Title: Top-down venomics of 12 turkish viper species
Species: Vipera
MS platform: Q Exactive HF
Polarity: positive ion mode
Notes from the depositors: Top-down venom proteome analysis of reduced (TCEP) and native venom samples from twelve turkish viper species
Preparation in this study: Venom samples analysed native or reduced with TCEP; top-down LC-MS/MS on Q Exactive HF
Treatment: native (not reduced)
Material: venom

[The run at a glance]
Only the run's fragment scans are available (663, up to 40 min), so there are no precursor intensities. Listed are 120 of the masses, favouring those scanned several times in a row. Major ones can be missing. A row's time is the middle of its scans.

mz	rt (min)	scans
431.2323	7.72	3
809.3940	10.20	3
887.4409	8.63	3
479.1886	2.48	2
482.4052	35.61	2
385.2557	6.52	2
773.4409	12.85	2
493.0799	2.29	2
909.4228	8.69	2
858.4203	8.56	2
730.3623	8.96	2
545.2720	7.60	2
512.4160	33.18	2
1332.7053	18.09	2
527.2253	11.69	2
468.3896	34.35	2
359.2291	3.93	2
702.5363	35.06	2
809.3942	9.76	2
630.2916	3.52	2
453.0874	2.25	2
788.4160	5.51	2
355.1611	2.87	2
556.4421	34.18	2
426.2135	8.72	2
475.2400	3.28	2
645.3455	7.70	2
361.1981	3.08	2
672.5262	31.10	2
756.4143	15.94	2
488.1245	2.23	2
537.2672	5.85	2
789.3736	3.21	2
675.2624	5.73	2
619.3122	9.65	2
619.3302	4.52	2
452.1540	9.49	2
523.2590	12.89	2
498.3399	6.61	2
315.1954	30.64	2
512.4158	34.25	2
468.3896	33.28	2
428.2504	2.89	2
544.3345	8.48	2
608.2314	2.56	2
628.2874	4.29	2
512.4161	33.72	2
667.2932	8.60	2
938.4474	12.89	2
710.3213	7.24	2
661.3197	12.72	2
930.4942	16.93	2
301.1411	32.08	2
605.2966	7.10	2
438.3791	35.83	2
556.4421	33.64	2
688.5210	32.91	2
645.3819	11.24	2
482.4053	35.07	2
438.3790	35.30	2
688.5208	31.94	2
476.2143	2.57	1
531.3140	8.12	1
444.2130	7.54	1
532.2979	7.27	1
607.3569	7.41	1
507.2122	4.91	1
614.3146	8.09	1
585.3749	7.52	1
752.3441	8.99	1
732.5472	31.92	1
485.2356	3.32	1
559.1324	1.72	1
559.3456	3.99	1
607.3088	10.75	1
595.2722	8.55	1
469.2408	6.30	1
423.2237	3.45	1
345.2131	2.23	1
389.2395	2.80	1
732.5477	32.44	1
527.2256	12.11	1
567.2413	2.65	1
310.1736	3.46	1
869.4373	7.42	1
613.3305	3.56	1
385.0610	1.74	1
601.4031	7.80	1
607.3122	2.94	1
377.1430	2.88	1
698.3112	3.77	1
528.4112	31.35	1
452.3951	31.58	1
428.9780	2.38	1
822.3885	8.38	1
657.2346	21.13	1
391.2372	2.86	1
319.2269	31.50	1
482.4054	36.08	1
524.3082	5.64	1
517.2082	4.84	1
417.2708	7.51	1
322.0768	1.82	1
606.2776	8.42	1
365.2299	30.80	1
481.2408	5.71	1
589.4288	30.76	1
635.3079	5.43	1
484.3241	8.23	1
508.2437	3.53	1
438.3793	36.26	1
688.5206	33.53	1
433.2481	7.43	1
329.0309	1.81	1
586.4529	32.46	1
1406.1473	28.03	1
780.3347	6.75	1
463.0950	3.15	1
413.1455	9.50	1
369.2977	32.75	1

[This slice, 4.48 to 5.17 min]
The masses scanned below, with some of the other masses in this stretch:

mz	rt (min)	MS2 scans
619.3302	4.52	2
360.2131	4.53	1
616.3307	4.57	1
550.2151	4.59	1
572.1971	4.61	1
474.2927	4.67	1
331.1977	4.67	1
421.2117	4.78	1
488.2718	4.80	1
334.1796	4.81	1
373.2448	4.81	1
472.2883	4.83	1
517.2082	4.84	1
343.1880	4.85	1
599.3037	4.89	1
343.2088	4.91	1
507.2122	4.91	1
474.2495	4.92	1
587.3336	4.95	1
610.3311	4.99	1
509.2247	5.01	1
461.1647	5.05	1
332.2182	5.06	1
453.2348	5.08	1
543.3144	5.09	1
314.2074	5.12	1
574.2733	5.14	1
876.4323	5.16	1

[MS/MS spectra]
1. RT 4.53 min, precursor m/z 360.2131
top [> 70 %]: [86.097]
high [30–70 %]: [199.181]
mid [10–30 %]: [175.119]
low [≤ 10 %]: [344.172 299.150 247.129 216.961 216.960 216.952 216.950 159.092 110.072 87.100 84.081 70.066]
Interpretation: Likely formula C16H29N3O6 ([M+H]+, ion C16H30N3O6+). Estimated probability 0.93.
Assigned peaks:
- 70.066 C4H8N+
- 84.081 C5H10N+
- 86.097 C5H12N+
- 110.072 C5H8N3+
- 159.092 C10H11N2+
- 199.181 C11H23N2O+
- 247.129 C10H19N2O5+
- 299.150 C15H23O6+ loss of CH7N3
Ranked candidates for C16H29N3O6 [M+H]+:
- 0.11 Ile-Ile-Asp, CCC(C)C(N)C(=O)NC(C(=O)NC(CC(=O)O)C(=O)O)C(C)CC
- 0.09 Ile-Leu-Asp, CCC(C)C(N)C(=O)NC(CC(C)C)C(=O)NC(CC(=O)O)C(=O)O
- 0.08 Leu-Ile-Asp, CCC(C)C(NC(=O)C(N)CC(C)C)C(=O)NC(CC(=O)O)C(=O)O
- 0.06 Leu-Leu-Asp, CC(C)CC(N)C(=O)NC(CC(C)C)C(=O)NC(CC(=O)O)C(=O)O
- 0.66 other

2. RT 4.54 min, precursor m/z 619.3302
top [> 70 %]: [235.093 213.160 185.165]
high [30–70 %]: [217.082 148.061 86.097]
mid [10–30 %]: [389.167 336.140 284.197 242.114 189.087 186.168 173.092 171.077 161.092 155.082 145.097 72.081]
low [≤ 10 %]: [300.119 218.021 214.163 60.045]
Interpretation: Likely formula C26H46N6O11 ([M+H]+, ion C26H47N6O11+). Estimated probability 0.99.
Assigned peaks:
- 60.045 C2H6NO+
- 72.081 C4H10N+
- 86.097 C5H12N+
- 145.097 C6H13N2O2+
- 148.061 C5H10NO4+
- 155.082 C7H11N2O2+
- 161.092 C6H13N2O3+
- 171.077 C7H11N2O3+
- 173.092 C7H13N2O3+
- 185.165 C10H21N2O+
- 189.087 C7H13N2O4+
- 213.160 C11H21N2O2+
- 217.082 C8H13N2O5+
- 235.093 C8H15N2O6+
- 242.114 C10H16N3O4+
- 284.197 C14H26N3O3+
- 300.119 C12H18N3O6+
- 389.167 C15H25N4O8+

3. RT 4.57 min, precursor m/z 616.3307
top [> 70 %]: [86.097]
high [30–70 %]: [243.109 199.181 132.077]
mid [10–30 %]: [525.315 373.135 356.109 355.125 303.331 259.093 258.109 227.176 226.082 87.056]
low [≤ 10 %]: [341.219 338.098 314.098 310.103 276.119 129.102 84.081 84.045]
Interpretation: Low-mass fragments fit 129.102 C6H13N2O+, 87.056 C3H7N2O+, 86.097 C5H12N+, 84.081 C5H10N+, 84.045 C4H6NO+. Commonly read as 86.097 (leucine or isoleucine immonium), though other structures fit.

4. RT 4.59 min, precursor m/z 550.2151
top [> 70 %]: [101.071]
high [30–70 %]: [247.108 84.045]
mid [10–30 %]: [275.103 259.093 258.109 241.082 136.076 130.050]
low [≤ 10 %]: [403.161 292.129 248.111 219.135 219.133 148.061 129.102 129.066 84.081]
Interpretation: Likely formula C24H31N5O10 ([M+H]+, ion C24H32N5O10+). Estimated probability 0.77.
Assigned peaks:
- 84.045 C4H6NO+
- 84.081 C5H10N+
- 101.071 C4H9N2O+
- 129.066 C5H9N2O2+
- 129.102 C6H13N2O+
- 130.050 C5H8NO3+
- 136.076 C8H10NO+
- 148.061 C5H10NO4+
- 219.135 C9H19N2O4+
- 241.082 C10H13N2O5+
- 247.108 C13H15N2O3+
- 258.109 C10H16N3O5+
- 259.093 C10H15N2O6+
- 292.129 C14H18N3O4+

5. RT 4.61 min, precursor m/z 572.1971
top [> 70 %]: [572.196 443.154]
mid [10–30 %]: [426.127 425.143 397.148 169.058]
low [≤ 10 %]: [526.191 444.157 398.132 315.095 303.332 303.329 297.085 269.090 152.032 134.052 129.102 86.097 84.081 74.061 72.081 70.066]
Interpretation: Elutes with scan 4, and the two masses fit one molecule, C24H31N5O10, as [M+H]+ there and [M+Na]+ here. That would make the ion C24H31N5NaO10+.
Assigned peaks:
- 70.066 C4H8N+
- 72.081 C4H10N+
- 74.061 C3H8NO+
- 84.081 C5H10N+
- 86.097 C5H12N+
- 129.102 C6H13N2O+
- 152.032 C5H7NNaO3+
- 169.058 C5H10N2NaO3+
- 443.154 C19H24N4NaO7+
- 526.191 C23H29N5NaO8+ loss of CH2O2
- 572.196 C24H31N5NaO10+ precursor

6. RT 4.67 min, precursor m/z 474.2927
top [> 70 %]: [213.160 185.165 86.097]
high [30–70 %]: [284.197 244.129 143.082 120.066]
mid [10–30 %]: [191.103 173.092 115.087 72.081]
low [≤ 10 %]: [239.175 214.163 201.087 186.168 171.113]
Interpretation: Likely formula C21H39N5O7 ([M+H]+, ion C21H40N5O7+). Estimated probability 1.00.
Assigned peaks:
- 72.081 C4H10N+
- 86.097 C5H12N+
- 115.087 C5H11N2O+
- 120.066 C4H10NO3+
- 143.082 C6H11N2O2+
- 171.113 C8H15N2O2+
- 173.092 C7H13N2O3+
- 185.165 C10H21N2O+
- 191.103 C7H15N2O4+
- 201.087 C8H13N2O4+
- 213.160 C11H21N2O2+
- 239.175 C13H23N2O2+
- 244.129 C10H18N3O4+
- 284.197 C14H26N3O3+

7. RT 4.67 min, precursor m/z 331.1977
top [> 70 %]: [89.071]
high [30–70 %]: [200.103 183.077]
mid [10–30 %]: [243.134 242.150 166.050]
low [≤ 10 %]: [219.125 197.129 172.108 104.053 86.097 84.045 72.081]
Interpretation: Likely formula C14H26N4O5 ([M+H]+, ion C14H27N4O5+). Estimated probability 0.95.
Assigned peaks:
- 72.081 C4H10N+
- 84.045 C4H6NO+
- 86.097 C5H12N+
- 89.071 C3H9N2O+
- 166.050 C8H8NO3+
- 172.108 C7H14N3O2+
- 183.077 C8H11N2O3+
- 197.129 C10H17N2O2+
- 200.103 C8H14N3O3+
- 219.125 C11H15N4O+
- 242.150 C11H20N3O3+ loss of C3H7NO2
- 243.134 C11H19N2O4+ loss of C3H8N2O

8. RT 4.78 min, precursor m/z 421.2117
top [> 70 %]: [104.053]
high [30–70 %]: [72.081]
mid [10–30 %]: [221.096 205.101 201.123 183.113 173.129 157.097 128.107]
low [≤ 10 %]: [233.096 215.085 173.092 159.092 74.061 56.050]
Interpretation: Likely formula C17H32N4O6S ([M+H]+, ion C17H33N4O6S+). Estimated probability 0.83.
Assigned peaks:
- 56.050 C3H6N+
- 72.081 C4H10N+
- 74.061 C3H8NO+
- 104.053 C4H10NS+
- 128.107 C7H14NO+
- 157.097 C7H13N2O2+
- 159.092 C10H11N2+
- 173.092 C7H13N2O3+
- 173.129 C8H17N2O2+
- 183.113 C9H15N2O2+
- 201.123 C9H17N2O3+
- 205.101 C8H17N2O2S+
- 215.085 C9H15N2O2S+
- 233.096 C9H17N2O3S+

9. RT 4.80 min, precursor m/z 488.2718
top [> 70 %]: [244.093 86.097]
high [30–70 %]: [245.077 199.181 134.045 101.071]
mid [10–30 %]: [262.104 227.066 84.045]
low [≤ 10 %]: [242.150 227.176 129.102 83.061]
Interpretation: Ion formula C21H38N5O8+; adduct and structure open. Estimated probability 0.99.
Assigned peaks:
- 83.061 C4H7N2+
- 84.045 C4H6NO+
- 86.097 C5H12N+
- 101.071 C4H9N2O+
- 129.102 C6H13N2O+
- 134.045 C4H8NO4+
- 199.181 C11H23N2O+
- 227.066 C9H11N2O5+
- 227.176 C12H23N2O2+
- 242.150 C11H20N3O3+
- 244.093 C9H14N3O5+
- 245.077 C9H13N2O6+
- 262.104 C9H16N3O6+

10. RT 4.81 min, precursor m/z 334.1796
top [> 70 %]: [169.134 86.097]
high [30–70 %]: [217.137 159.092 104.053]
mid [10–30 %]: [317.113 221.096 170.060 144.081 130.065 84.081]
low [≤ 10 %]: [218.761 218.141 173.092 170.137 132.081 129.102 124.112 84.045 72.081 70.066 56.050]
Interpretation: Likely formula C14H27N3O4S ([M+H]+, ion C14H28N3O4S+). Estimated probability 0.95.
Assigned peaks:
- 56.050 C3H6N+
- 70.066 C4H8N+
- 72.081 C4H10N+
- 84.045 C4H6NO+
- 84.081 C5H10N+
- 86.097 C5H12N+
- 104.053 C4H10NS+
- 124.112 C8H14N+
- 129.102 C6H13N2O+
- 130.065 C9H8N+
- 132.081 C9H10N+
- 144.081 C10H10N+
- 159.092 C10H11N2+
- 169.134 C9H17N2O+
- 173.092 C7H13N2O3+
- 217.137 C10H21N2OS+
- 221.096 C8H17N2O3S+
Ranked candidates for C14H27N3O4S [M+H]+:
- 0.10 Leu-Met-Ala, CSCCC(NC(=O)C(N)CC(C)C)C(=O)NC(C)C(=O)O
- 0.90 other

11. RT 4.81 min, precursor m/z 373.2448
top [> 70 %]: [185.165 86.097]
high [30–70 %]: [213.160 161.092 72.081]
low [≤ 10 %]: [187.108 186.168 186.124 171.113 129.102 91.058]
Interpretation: Likely formula C17H32N4O5 ([M+H]+, ion C17H33N4O5+). Estimated probability 0.98.
Assigned peaks:
- 72.081 C4H10N+
- 86.097 C5H12N+
- 129.102 C6H13N2O+
- 161.092 C6H13N2O3+
- 171.113 C8H15N2O2+
- 185.165 C10H21N2O+
- 186.124 C8H16N3O2+
- 187.108 C8H15N2O3+
- 213.160 C11H21N2O2+
Ranked candidates for C17H32N4O5 [M+H]+:
- 0.15 CCC(C)C(NC(=O)C(N)C(C)C)C(=O)NC(C)C(=O)NC(C)C(=O)O (in silico)
- 0.85 other

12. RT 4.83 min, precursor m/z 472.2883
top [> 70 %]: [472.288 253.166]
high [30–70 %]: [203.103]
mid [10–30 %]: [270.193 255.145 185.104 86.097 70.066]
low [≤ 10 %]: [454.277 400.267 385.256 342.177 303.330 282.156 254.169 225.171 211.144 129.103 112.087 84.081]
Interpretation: Low-mass fragments fit 86.097 C5H12N+, 70.066 C4H8N+. Commonly read as 86.097 (leucine or isoleucine immonium), 70.066 (proline immonium), though other structures fit.

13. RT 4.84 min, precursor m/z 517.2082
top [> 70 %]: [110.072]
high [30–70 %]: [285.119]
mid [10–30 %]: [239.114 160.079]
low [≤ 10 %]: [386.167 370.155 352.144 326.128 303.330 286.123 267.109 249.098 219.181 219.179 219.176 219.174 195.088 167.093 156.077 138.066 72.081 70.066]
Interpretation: Likely formula C20H32N6O8S ([M+H]+, ion C20H33N6O8S+). Estimated probability 0.98. Class: Polypeptides.
Assigned peaks:
- 70.066 C4H8N+
- 72.081 C4H10N+
- 110.072 C5H8N3+
- 138.066 C6H8N3O+
- 156.077 C6H10N3O2+
- 160.079 C7H14NOS+
- 219.174 C15H23O+
- 219.179 C12H27OS+
- 285.119 C11H17N4O5+
Ranked candidates for C20H32N6O8S [M+H]+:
- 0.10 CSCCC(N)C(=O)NC(C(=O)NC(Cc1cnc[nH]1)C(=O)NC(CCC(=O)O)C(=O)O)C(C)O (in silico)
- 0.90 other

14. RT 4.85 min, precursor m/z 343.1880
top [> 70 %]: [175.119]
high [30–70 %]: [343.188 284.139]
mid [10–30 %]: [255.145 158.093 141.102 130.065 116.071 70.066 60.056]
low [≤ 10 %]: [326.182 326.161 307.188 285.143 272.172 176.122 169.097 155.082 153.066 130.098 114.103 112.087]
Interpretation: Tentative formulas, best first: C17H23N6O2+, score 0.57. Top candidate: [M+H]+ of C17H22N6O2. Assuming C17H23N6O2+: fragments: 326.161 C17H20N5O2+, 284.139 C16H18N3O2+, 175.119 C6H15N4O2+, 169.097 C8H13N2O2+, 158.093 C6H12N3O2+, 155.082 C7H11N2O2+, 153.066 C7H9N2O2+, 141.102 C7H13N2O+, 130.098 C5H12N3O+, 130.065 C9H8N+, 116.071 C5H10NO2+, 114.103 C5H12N3+, 112.087 C5H10N3+, 70.066 C4H8N+.

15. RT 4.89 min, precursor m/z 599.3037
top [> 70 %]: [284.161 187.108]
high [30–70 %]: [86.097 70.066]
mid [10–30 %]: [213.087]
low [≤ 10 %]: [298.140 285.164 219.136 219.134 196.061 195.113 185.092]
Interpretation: Ion formula probably C26H43N6O10+. Estimated probability 0.54.
Assigned peaks:
- 70.066 C4H8N+
- 86.097 C5H12N+
- 185.092 C8H13N2O3+
- 187.108 C8H15N2O3+
- 195.113 C10H15N2O2+
- 196.061 C9H10NO4+
- 213.087 C9H13N2O4+
- 219.134 C9H19N2O4+
- 219.136 C10H15N6+
- 284.161 C13H22N3O4+

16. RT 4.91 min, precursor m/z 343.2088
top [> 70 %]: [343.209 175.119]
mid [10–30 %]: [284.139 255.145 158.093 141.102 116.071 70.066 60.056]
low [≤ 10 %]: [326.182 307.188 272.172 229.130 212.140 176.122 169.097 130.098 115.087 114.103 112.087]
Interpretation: Tentatively alanylprolylarginine, CC(N)C(=O)N1CCCC1C(=O)NC(CCCN=C(N)N)C(=O)O or a related isomer (C14H26N6O4, [M+H]+). Estimated probability 0.59.
Assigned peaks:
- 70.066 C4H8N+
- 112.087 C5H10N3+
- 114.103 C5H12N3+
- 115.087 C5H11N2O+
- 116.071 C5H10NO2+
- 130.098 C5H12N3O+
- 141.102 C7H13N2O+
- 158.093 C6H12N3O2+
- 169.097 C8H13N2O2+
- 175.119 C6H15N4O2+
- 212.140 C10H18N3O2+
- 229.130 C9H17N4O3+
- 255.145 C11H19N4O3+ loss of C3H8N2O
- 272.172 C11H22N5O3+ loss of C3H5NO
- 307.188 C14H23N6O2+ loss of 2 H2O
- 326.182 C14H24N5O4+ loss of NH3
- 343.209 C14H27N6O4+ precursor

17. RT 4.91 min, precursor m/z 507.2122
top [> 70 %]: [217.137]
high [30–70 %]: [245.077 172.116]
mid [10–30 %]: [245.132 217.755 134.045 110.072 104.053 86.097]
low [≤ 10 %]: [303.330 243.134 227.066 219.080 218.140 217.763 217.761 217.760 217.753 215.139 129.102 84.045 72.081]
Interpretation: Ion formula probably C20H35N4O9S+. Estimated probability 0.59.
Assigned peaks:
- 72.081 C4H10N+
- 84.045 C4H6NO+
- 86.097 C5H12N+
- 104.053 C4H10NS+
- 110.072 C5H8N3+
- 129.102 C6H13N2O+
- 134.045 C4H8NO4+
- 172.116 C9H18NS+
- 215.139 C10H19N2O3+
- 217.137 C10H21N2OS+
- 219.080 C8H15N2O3S+
- 227.066 C9H11N2O5+
- 243.134 C11H19N2O4+
- 245.077 C9H13N2O6+
- 245.132 C11H21N2O2S+

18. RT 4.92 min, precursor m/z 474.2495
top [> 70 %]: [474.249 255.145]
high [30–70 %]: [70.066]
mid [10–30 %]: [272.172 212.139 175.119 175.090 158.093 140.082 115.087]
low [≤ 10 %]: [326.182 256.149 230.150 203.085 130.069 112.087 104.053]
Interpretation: Likely formula C19H35N7O5S ([M+H]+, ion C19H36N7O5S+). Estimated probability 0.72.
Assigned peaks:
- 70.066 C4H8N+
- 104.053 C4H10NS+
- 112.087 C5H10N3+
- 115.087 C5H11N2O+
- 130.069 C6H12NS+
- 140.082 C6H10N3O+
- 158.093 C6H12N3O2+
- 175.090 C7H15N2OS+
- 175.119 C6H15N4O2+
- 203.085 C8H15N2O2S+
- 212.139 C10H18N3O2+
- 230.150 C10H20N3O3+
- 255.145 C11H19N4O3+
- 272.172 C11H22N5O3+
- 326.182 C14H24N5O4+
- 474.249 C19H36N7O5S+ precursor
Ranked candidates for C19H35N7O5S [M+H]+:
- 0.05 CSCCC(N)C(=O)NC(C)C(=O)N1CCCC1C(=O)NC(CCCNC(=N)N)C(=O)O (in silico)
- 0.04 CSCCC(NC(=O)C(C)N)C(=O)N1CCCC1C(=O)NC(CCCNC(=N)N)C(=O)O (in silico)
- 0.03 CC(C)C(NC(=O)C(N)CS)C(=O)N1CCCC1C(=O)NC(CCCNC(=N)N)C(=O)O (in silico)
- 0.88 other

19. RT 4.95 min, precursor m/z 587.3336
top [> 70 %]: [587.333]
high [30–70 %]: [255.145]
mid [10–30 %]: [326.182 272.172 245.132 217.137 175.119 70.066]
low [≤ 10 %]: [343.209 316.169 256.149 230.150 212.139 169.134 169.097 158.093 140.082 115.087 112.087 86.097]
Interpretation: Ion formula probably C25H47N8O6S+. Estimated probability 0.57.
Assigned peaks:
- 70.066 C4H8N+
- 86.097 C5H12N+
- 112.087 C5H10N3+
- 115.087 C5H11N2O+
- 140.082 C6H10N3O+
- 158.093 C6H12N3O2+
- 169.097 C8H13N2O2+
- 169.134 C9H17N2O+
- 175.119 C6H15N4O2+
- 212.139 C10H18N3O2+
- 217.137 C10H21N2OS+
- 230.150 C10H20N3O3+
- 255.145 C11H19N4O3+
- 272.172 C11H22N5O3+
- 587.333 C25H47N8O6S+ precursor
Ranked candidates for C25H46N8O6S [M+H]+:
- 0.11 CSCCC(NC(=O)C(N)CC(C)C)C(=O)NC(C)C(=O)N1CCCC1C(=O)NC(CCCNC(=N)N)C(=O)O (in silico)
- 0.89 other

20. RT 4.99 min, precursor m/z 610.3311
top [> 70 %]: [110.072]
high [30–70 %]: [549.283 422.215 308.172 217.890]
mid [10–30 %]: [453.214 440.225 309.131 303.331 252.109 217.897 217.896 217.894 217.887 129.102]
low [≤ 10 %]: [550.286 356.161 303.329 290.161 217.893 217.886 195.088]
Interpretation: Low-mass fragments fit 129.102 C6H13N2O+, 110.072 C5H8N3+. Commonly read as 110.072 (histidine immonium), though other structures fit.

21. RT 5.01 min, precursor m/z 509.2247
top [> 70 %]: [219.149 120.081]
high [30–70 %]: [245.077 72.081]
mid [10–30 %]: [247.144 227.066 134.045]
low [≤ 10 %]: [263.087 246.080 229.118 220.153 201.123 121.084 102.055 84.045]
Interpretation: Ion formula probably C23H33N4O9+. Estimated probability 0.74.
Assigned peaks:
- 72.081 C4H10N+
- 84.045 C4H6NO+
- 102.055 C4H8NO2+
- 120.081 C8H10N+
- 134.045 C4H8NO4+
- 201.123 C9H17N2O3+
- 219.149 C13H19N2O+
- 227.066 C9H11N2O5+
- 229.118 C10H17N2O4+
- 245.077 C9H13N2O6+
- 247.144 C14H19N2O2+

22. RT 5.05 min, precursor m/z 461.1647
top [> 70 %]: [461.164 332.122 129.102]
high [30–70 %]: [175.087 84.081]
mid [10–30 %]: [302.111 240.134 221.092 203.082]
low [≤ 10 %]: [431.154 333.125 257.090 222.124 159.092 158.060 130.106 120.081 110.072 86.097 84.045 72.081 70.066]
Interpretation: Tentative formulas, best first: C25H25N4O3S+, score 0.42. Low-mass fragments fit 159.092 C10H11N2+, 129.102 C6H13N2O+, 120.081 C8H10N+, 110.072 C5H8N3+, 86.097 C5H12N+, 84.081 C5H10N+, 84.045 C4H6NO+, 72.081 C4H10N+, 70.066 C4H8N+. Commonly read as 84.081 (lysine or pipecolate immonium), though other structures fit.

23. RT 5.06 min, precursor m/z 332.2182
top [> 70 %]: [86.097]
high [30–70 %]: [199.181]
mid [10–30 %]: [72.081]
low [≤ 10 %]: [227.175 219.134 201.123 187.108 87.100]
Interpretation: Likely formula C15H29N3O5 ([M+H]+, ion C15H30N3O5+). Estimated probability 0.98.
Assigned peaks:
- 72.081 C4H10N+
- 86.097 C5H12N+
- 187.108 C8H15N2O3+
- 199.181 C11H23N2O+
- 201.123 C9H17N2O3+
- 219.134 C9H19N2O4+
- 227.175 C12H23N2O2+

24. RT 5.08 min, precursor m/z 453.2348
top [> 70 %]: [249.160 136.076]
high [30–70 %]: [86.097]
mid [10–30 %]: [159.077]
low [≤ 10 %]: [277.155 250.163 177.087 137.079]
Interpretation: Ion formula probably C21H33N4O7+. Estimated probability 0.69.
Assigned peaks:
- 86.097 C5H12N+
- 136.076 C8H10NO+
- 159.077 C6H11N2O3+
- 177.087 C6H13N2O4+
- 249.160 C14H21N2O2+
- 277.155 C15H21N2O3+

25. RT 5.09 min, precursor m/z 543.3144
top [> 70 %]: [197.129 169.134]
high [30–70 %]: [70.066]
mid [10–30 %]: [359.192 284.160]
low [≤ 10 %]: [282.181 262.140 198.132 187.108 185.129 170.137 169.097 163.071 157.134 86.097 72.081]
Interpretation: Ion formula probably C24H43N6O8+. Estimated probability 0.57.
Assigned peaks:
- 70.066 C4H8N+
- 72.081 C4H10N+
- 86.097 C5H12N+
- 157.134 C8H17N2O+
- 163.071 C5H11N2O4+
- 169.097 C8H13N2O2+
- 169.134 C9H17N2O+
- 185.129 C9H17N2O2+
- 187.108 C8H15N2O3+
- 197.129 C10H17N2O2+
- 262.140 C10H20N3O5+
- 359.192 C15H27N4O6+

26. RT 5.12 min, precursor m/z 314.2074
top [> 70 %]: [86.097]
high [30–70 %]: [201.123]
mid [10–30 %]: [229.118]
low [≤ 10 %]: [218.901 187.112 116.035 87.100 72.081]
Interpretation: Likely formula C15H27N3O4 ([M+H]+, ion C15H28N3O4+). Estimated probability 0.88.
Assigned peaks:
- 72.081 C4H10N+
- 86.097 C5H12N+
- 116.035 C4H6NO3+
- 187.112 C13H15O+
- 201.123 C9H17N2O3+
- 229.118 C10H17N2O4+ loss of C5H11N

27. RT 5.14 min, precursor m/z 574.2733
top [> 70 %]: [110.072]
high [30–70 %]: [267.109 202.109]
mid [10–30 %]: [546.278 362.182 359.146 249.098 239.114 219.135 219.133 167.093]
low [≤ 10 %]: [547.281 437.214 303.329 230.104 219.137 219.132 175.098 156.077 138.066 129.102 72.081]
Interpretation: Low-mass fragments fit 156.077 C6H10N3O2+, 138.066 C6H8N3O+, 129.102 C6H13N2O+, 110.072 C5H8N3+, 72.081 C4H10N+. Commonly read as 110.072 (histidine immonium), though other structures fit.

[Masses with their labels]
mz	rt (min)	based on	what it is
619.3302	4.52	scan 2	probably C26H46N6O11 [M+H]+
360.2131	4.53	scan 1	probably C16H29N3O6 [M+H]+
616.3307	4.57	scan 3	no label
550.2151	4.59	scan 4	probably C24H31N5O10 [M+H]+
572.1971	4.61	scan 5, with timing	probably [M+Na]+ of the molecule that gives 550.2151 (C24H31N5O10)
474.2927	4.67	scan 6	probably C21H39N5O7 [M+H]+
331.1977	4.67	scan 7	probably C14H26N4O5 [M+H]+
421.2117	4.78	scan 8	probably C17H32N4O6S [M+H]+
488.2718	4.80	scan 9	C21H38N5O8+
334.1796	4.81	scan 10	probably C14H27N3O4S [M+H]+
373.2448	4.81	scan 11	probably C17H32N4O5 [M+H]+
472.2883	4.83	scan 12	no label
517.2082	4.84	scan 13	probably C20H32N6O8S [M+H]+
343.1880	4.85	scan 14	no label
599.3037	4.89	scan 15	tentatively C26H43N6O10+
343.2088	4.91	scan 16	tentatively alanylprolylarginine or an isomer, C14H26N6O4 [M+H]+
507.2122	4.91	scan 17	tentatively C20H35N4O9S+
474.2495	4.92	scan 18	probably C19H35N7O5S [M+H]+
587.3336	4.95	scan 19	tentatively C25H47N8O6S+
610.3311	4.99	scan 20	no label
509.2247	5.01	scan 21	tentatively C23H33N4O9+
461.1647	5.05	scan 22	no label
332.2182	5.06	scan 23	probably C15H29N3O5 [M+H]+
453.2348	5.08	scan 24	tentatively C21H33N4O7+
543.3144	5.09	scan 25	tentatively C24H43N6O8+
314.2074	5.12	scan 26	probably C15H27N3O4 [M+H]+
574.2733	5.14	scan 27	no label
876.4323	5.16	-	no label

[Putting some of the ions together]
- At 4.59 min, 2 masses probably come from one molecule, C24H31N5O10: 550.2151 [M+H]+ and 572.1971 [M+Na]+.